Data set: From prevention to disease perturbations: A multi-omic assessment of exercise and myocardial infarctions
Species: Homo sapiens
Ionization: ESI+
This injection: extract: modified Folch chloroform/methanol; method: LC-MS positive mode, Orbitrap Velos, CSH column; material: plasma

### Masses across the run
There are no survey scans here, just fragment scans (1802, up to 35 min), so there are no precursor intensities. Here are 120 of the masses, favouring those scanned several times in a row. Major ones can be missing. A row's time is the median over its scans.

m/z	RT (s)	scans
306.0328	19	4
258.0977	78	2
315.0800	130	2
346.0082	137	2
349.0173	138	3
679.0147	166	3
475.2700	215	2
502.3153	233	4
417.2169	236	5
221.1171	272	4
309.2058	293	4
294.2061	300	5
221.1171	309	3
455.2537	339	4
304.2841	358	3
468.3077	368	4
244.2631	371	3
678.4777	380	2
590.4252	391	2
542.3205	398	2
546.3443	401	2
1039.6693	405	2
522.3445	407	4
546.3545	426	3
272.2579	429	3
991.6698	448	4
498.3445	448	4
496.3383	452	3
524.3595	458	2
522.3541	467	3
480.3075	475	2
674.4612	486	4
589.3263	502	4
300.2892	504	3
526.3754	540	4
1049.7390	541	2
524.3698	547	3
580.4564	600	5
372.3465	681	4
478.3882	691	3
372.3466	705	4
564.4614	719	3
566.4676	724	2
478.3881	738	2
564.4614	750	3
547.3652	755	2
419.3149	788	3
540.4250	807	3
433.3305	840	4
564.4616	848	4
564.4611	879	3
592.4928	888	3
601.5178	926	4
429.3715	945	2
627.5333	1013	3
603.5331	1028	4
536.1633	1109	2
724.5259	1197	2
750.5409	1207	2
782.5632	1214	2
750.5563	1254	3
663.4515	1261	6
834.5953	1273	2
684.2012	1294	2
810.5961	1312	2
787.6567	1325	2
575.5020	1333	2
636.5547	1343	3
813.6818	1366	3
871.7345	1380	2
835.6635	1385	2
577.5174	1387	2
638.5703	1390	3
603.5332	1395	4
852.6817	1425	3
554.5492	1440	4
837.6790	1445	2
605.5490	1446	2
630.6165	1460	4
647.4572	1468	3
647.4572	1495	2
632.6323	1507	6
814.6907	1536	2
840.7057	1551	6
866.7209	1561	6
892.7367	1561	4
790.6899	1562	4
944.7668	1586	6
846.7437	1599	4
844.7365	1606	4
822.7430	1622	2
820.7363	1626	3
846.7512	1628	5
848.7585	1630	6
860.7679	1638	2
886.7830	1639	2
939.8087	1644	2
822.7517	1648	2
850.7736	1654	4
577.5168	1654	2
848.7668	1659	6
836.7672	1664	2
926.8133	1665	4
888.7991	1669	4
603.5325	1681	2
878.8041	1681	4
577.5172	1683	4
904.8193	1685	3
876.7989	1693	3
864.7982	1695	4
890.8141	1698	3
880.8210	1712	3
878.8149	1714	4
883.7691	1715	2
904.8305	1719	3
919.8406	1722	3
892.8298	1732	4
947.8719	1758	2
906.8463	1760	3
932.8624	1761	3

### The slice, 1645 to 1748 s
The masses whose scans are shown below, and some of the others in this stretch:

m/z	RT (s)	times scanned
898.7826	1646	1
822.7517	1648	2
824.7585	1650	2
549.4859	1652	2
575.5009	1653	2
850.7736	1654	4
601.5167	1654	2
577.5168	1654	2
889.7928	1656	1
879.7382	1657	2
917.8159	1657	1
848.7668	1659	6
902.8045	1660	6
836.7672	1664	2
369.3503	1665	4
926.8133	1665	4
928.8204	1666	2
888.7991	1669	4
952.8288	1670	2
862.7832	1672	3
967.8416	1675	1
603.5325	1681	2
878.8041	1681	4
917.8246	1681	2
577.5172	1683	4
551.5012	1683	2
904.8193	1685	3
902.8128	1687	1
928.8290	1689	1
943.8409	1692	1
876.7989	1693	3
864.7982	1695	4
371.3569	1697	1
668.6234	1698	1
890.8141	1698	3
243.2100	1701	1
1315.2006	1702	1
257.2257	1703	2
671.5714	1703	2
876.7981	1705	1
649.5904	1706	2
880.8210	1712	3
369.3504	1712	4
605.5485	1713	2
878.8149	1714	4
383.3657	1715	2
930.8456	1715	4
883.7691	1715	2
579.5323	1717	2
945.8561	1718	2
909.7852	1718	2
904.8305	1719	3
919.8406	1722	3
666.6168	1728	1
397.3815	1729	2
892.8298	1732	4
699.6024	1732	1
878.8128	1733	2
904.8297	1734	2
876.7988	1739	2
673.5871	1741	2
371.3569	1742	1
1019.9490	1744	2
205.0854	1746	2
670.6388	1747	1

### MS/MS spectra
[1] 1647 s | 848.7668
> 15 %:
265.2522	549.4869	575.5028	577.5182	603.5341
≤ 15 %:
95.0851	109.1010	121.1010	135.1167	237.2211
Lipid: TG 50:2 (C53H98O6, [M+NH4]+).
Peak assignments:
  603.5341 C39H71O4+
  577.5182 C37H69O4+
  575.5028 C37H67O4+
  549.4869 C35H65O4+
  265.2522 C18H33O+
  237.2211 C16H29O+
  135.1167 C10H15+
  121.1010 C9H13+
  109.1010 C8H13+
  95.0851 C7H11+

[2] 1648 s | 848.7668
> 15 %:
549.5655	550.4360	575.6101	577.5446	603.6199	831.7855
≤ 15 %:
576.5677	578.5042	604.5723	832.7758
Tentative composition C53H102NO6+.

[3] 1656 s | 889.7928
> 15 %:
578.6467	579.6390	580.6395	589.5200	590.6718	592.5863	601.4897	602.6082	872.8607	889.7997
Tentative composition C55H105N2O6+. This ion alone may not settle the call.

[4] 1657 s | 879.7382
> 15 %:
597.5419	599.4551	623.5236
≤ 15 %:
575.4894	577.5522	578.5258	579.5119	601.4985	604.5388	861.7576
The ion is C55H100NaO6+. A better scan would help confirm this.

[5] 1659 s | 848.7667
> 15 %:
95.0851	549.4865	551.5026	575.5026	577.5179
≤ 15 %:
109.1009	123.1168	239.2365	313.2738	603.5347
Lipid: TG 50:2 (C53H98O6, [M+NH4]+). Only the total of carbons and double bonds is known.
Peak assignments:
  603.5347 C39H71O4+
  577.5179 C37H69O4+
  575.5026 C37H67O4+
  551.5026 C35H67O4+
  549.4865 C35H65O4+
  313.2738 C19H37O3+
  239.2365 C16H31O+
  123.1168 C9H15+
  109.1009 C8H13+
  95.0851 C7H11+

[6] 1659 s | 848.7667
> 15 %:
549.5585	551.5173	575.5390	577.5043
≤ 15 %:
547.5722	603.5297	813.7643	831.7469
The ion is C53H102NO6+. Confidence 0.95. Class: Glycerolipids. A better scan would help confirm this.
Peak assignments:
  577.5043 C36H67NO4+•
  575.5390 C38H71O3+
  549.5585 C37H73O2+

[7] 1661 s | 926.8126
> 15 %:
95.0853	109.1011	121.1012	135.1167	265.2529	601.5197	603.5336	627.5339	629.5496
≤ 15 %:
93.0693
Level 3: TG 56:5 | C59H104O6 | [M+NH4]+.
Peak assignments:
  629.5496 C41H73O4+
  627.5339 C41H71O4+
  603.5336 C39H71O4+
  601.5197 C39H69O4+
  265.2529 C18H33O+
  135.1167 C10H15+
  121.1012 C9H13+
  109.1011 C8H13+
  95.0853 C7H11+
  93.0693 C7H9+

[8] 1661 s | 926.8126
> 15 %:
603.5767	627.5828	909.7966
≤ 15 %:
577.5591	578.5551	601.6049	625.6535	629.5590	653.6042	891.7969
The ion is C59H108NO6+. A better scan would help confirm this.

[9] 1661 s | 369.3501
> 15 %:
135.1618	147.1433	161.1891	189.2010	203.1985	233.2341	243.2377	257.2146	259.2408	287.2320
The ion is C27H45+. A better scan would help confirm this. Much of the strong signal is not assigned to this ion.

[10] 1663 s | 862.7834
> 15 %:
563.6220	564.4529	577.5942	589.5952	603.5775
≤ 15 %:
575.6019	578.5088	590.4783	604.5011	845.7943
Tentative composition C54H104NO6+.

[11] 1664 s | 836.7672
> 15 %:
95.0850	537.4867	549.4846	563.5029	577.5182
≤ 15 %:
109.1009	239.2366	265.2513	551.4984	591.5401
[M+NH4]+ of TG 49:1, C52H98O6 (rule-based lipid annotation). Only the total of carbons and double bonds is known.
Peak assignments:
  577.5182 C37H69O4+
  563.5029 C36H67O4+
  537.4867 C34H65O4+
  265.2513 C18H33O+
  239.2366 C16H31O+
  109.1009 C8H13+
  95.0850 C7H11+

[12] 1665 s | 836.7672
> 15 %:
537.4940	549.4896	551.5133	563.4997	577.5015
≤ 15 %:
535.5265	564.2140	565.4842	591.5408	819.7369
The ion is C52H102NO6+. A better scan would help confirm this.

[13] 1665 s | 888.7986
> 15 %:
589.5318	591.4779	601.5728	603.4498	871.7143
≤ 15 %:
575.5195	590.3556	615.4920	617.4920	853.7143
Tentative composition C56H106NO6+.

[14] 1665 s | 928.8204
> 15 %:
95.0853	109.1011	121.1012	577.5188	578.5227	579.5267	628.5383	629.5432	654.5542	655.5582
The ion is C59H108NO6+. What was isolated is the M+2 isotope of that ion. Confidence 0.92.

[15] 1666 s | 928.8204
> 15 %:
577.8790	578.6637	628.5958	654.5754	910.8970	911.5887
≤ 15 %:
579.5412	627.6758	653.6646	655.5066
Tentative composition C59H108NO6+. What was isolated is the M+2 isotope of that ion.

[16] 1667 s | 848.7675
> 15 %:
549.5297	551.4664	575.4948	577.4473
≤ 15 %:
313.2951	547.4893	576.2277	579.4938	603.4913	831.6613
Tentative composition C53H102NO6+.

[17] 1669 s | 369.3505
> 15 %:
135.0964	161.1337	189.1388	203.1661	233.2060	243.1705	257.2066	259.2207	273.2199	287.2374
Tentative composition C27H45+. A better scan would help confirm this. Much of the strong signal is not assigned to this ion.

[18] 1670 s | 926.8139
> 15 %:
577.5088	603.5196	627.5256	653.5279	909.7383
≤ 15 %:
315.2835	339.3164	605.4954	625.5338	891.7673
The ion is C59H108NO6+. A better scan would help confirm this.

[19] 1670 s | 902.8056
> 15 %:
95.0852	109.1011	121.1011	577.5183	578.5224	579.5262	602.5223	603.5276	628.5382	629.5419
The ion is C57H106NO6+. What was isolated is the M+2 isotope of that ion.

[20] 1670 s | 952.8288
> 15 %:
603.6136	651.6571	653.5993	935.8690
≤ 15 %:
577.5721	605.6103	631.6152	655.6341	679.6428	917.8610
The ion is C61H110NO6+. A better scan would help confirm this.

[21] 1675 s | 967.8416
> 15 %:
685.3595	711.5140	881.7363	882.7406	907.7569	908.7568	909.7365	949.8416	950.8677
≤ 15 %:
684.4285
Tentative composition C61H111N2O6+. This ion alone may not settle the call.

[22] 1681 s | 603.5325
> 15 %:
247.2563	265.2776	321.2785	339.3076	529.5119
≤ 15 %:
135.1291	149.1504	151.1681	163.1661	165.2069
Tentative composition C39H71O4+. A better scan would help confirm this. Much of the strong signal is not assigned to this ion.

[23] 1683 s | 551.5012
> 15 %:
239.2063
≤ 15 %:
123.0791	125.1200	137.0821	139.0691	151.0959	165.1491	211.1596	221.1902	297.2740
The ion is C35H67O4+. A better scan would help confirm this.

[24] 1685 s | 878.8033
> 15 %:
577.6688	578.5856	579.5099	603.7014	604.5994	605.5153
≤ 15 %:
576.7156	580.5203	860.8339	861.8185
Tentative composition C55H106NO6+. What was isolated is the M+2 isotope of that ion.

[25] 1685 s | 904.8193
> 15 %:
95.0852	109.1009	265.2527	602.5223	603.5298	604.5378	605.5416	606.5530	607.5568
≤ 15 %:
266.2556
Tentative composition C57H108NO6+. What was isolated is the M+2 isotope of that ion.

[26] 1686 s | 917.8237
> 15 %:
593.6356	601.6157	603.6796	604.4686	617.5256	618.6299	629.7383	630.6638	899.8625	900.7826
Tentative composition C57H109N2O6+. A better scan would help confirm this.

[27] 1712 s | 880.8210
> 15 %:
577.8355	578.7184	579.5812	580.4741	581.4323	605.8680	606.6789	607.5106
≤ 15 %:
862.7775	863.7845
Tentative composition C55H108NO6+. What was isolated is the M+2 isotope of that ion.

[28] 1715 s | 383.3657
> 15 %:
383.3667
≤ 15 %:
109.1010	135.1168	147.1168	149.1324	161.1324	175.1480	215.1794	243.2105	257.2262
The ion is C28H47+. Confidence 1.00.
Peak assignments:
  383.3667 C28H47+ (precursor)
  257.2262 C19H29+
  243.2105 C18H27+
  215.1794 C16H23+
  175.1480 C13H19+
  161.1324 C12H17+
  149.1324 C11H17+
  147.1168 C11H15+
  135.1168 C10H15+
  109.1010 C8H13+

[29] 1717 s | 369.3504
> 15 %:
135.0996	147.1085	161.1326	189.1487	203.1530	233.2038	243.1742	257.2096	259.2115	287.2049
The ion is C27H45+. A better scan would help confirm this. Much of the strong signal is not assigned to this ion.

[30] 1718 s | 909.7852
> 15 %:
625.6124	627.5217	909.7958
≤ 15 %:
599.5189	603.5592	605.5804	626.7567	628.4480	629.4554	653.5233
The ion is C57H106NaO6+. A better scan would help confirm this.

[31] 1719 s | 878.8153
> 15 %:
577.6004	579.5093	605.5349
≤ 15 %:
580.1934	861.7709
Tentative composition C55H108NO6+.

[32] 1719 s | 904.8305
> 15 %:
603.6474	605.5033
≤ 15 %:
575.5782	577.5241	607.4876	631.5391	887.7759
The ion is C57H110NO6+. A better scan would help confirm this. Confidence 0.97.
Peak assignments:
  605.5033 C37H67NO5+•

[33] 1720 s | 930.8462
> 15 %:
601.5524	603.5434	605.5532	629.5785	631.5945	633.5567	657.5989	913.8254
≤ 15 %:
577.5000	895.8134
The ion is C59H112NO6+.

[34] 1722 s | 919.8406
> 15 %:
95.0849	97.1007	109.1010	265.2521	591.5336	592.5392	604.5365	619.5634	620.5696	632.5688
The ion is C57H111N2O6+. This ion alone may not settle the call. Confidence 0.93.
Peak assignments:
  591.5336 C38H71O4+
  265.2521 C18H33O+
  109.1010 C8H13+
  97.1007 C7H13+
  95.0849 C7H11+

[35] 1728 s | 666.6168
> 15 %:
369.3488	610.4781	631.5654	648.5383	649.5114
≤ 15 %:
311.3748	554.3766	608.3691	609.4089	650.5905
cholesteryl ester; CE 18:2; C45H76O2; [M+NH4]+.

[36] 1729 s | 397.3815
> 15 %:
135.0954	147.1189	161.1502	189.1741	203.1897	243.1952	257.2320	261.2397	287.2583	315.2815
Tentative composition C29H49+. Much of the strong signal is not assigned to this ion.

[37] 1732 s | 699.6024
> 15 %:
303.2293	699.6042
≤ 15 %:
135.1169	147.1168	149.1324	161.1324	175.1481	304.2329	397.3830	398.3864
Likely SE 29:1/18:2, CCCCCC=CCC=CCCCCCCCC(=O)OC1CCC2(C)C(=CCC3C2CCC2(C)C(C(C)CCC(CC)C(C)C)CCC32)C1 or a close isomer (C47H80O2, [M+Na]+). Confidence 0.79.
Peak assignments:
  699.6042 C47H80NaO2+ (precursor)
  397.3830 C29H49+
  303.2293 C18H32NaO2+
  161.1324 C12H17+
  147.1168 C11H15+

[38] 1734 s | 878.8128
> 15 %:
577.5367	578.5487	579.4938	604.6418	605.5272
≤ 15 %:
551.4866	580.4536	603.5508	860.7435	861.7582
Tentative composition C55H108NO6+.

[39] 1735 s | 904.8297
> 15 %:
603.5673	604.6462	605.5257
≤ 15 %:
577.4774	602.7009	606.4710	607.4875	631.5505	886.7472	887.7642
Tentative composition C57H110NO6+. Much of the strong signal is not assigned to this ion.

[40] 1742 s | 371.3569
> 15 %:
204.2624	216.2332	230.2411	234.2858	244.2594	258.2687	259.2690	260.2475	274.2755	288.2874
Tentative composition C27H45+. What was isolated is the M+2 isotope of that ion.

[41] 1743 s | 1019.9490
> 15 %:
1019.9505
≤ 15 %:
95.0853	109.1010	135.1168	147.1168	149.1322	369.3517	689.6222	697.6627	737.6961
Ion C72H123O2+, likely [M+H]+ of C72H122O2; structure open. A better scan would help confirm this. Confidence 0.71.
Candidates for C72H122O2 [M+H]+, with the chance of each:
  CC(C)CCCC(C)C1CCC2C3CC=C4CC(CCCCCCCCC=CCCCCCCCC(=O)OC5CCC6(C)C(=CCC7C6CCC6(C)C(C(C)CCCC(C)C)CCC76)C5)CCC4(C)C3CCC12C: 25%
  not listed: 75%
Peak assignments:
  1019.9505 C72H123O2+ (precursor)
  737.6961 C54H89+
  697.6627 C51H85+
  689.6222 C48H81O2+
  369.3517 C27H45+
  149.1322 C11H17+
  147.1168 C11H15+
  135.1168 C10H15+
  109.1010 C8H13+
  95.0853 C7H11+

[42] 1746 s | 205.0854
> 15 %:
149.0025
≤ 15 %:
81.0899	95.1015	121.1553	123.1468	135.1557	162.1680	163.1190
Tentative composition C12H13O3+. Much of the strong signal is not assigned to this ion.

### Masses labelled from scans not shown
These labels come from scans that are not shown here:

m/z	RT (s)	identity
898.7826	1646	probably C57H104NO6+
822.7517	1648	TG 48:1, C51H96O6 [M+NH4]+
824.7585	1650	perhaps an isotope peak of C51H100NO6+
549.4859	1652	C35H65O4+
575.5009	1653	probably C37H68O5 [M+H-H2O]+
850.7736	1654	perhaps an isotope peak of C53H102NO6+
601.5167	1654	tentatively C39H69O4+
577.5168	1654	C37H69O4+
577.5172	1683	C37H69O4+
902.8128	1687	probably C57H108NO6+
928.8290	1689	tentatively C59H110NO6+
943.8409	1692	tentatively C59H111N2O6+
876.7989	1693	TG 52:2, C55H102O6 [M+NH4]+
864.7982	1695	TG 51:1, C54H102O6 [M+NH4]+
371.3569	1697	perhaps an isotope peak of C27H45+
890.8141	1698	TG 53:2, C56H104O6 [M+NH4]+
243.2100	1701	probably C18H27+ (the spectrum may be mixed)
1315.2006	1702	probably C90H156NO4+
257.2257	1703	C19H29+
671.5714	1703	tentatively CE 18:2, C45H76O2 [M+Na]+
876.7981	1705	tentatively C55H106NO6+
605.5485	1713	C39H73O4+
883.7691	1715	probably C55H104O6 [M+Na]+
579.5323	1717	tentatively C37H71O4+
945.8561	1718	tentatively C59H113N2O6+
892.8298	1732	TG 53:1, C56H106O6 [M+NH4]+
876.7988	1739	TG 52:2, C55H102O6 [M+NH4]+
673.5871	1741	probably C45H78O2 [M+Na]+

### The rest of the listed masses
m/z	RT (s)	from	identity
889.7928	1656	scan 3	tentatively C55H105N2O6+
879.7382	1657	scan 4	probably C55H100NaO6+
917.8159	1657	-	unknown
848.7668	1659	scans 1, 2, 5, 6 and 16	TG 50:2, C53H98O6 [M+NH4]+
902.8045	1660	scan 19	perhaps an isotope peak of C57H106NO6+
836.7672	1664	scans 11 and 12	TG 49:1, C52H98O6 [M+NH4]+
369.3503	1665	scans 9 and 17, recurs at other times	probably C27H45+ (the spectrum may be mixed) (perhaps background, or a peak's tail)
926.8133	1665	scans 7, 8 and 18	TG 56:5, C59H104O6 [M+NH4]+
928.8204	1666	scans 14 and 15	perhaps an isotope peak of C59H108NO6+
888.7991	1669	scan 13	tentatively C56H106NO6+
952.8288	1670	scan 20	probably C61H110NO6+
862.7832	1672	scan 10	tentatively C54H104NO6+
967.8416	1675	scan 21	tentatively C61H111N2O6+
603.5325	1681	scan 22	tentatively C39H71O4+ (the spectrum may be mixed)
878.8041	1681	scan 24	perhaps an isotope peak of C55H106NO6+
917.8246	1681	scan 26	tentatively C57H109N2O6+
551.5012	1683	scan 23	probably C35H67O4+
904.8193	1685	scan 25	perhaps an isotope peak of C57H108NO6+
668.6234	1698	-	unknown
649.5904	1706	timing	probably [M+H]+ of the molecule that gives 671.5714 (tentatively CE 18:2)
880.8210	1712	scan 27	perhaps an isotope peak of C55H108NO6+
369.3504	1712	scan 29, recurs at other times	probably C27H45+ (the spectrum may be mixed) (perhaps background, or a peak's tail)
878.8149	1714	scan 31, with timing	probably [M+NH4]+ of the molecule that gives 883.7691 (C55H104O6)
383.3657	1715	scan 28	C28H47+
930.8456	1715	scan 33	probably C59H112NO6+
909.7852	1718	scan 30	probably C57H106NaO6+
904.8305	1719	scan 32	probably C57H110NO6+
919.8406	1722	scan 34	probably C57H111N2O6+
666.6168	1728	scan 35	CE 18:2, C45H76O2 [M+NH4]+
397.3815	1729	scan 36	tentatively C29H49+ (the spectrum may be mixed)
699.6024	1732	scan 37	likely SE 29:1/18:2 or an isomer, C47H80O2 [M+Na]+
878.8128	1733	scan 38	tentatively C55H108NO6+
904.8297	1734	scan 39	tentatively C57H110NO6+ (the spectrum may be mixed)
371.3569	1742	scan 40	perhaps an isotope peak of C27H45+
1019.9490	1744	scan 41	probably C72H122O2 [M+H]+
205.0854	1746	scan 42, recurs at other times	tentatively C12H13O3+ (the spectrum may be mixed) (perhaps background, or a peak's tail)
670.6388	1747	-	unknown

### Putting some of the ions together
- At 1703 s, 2 masses probably come from one molecule, tentatively CE 18:2 (C45H76O2): 671.5714 [M+Na]+ and 649.5904 [M+H]+.
- At 1715 s, 2 masses probably come from one molecule, C55H104O6: 883.7691 [M+Na]+ and 878.8149 [M+NH4]+.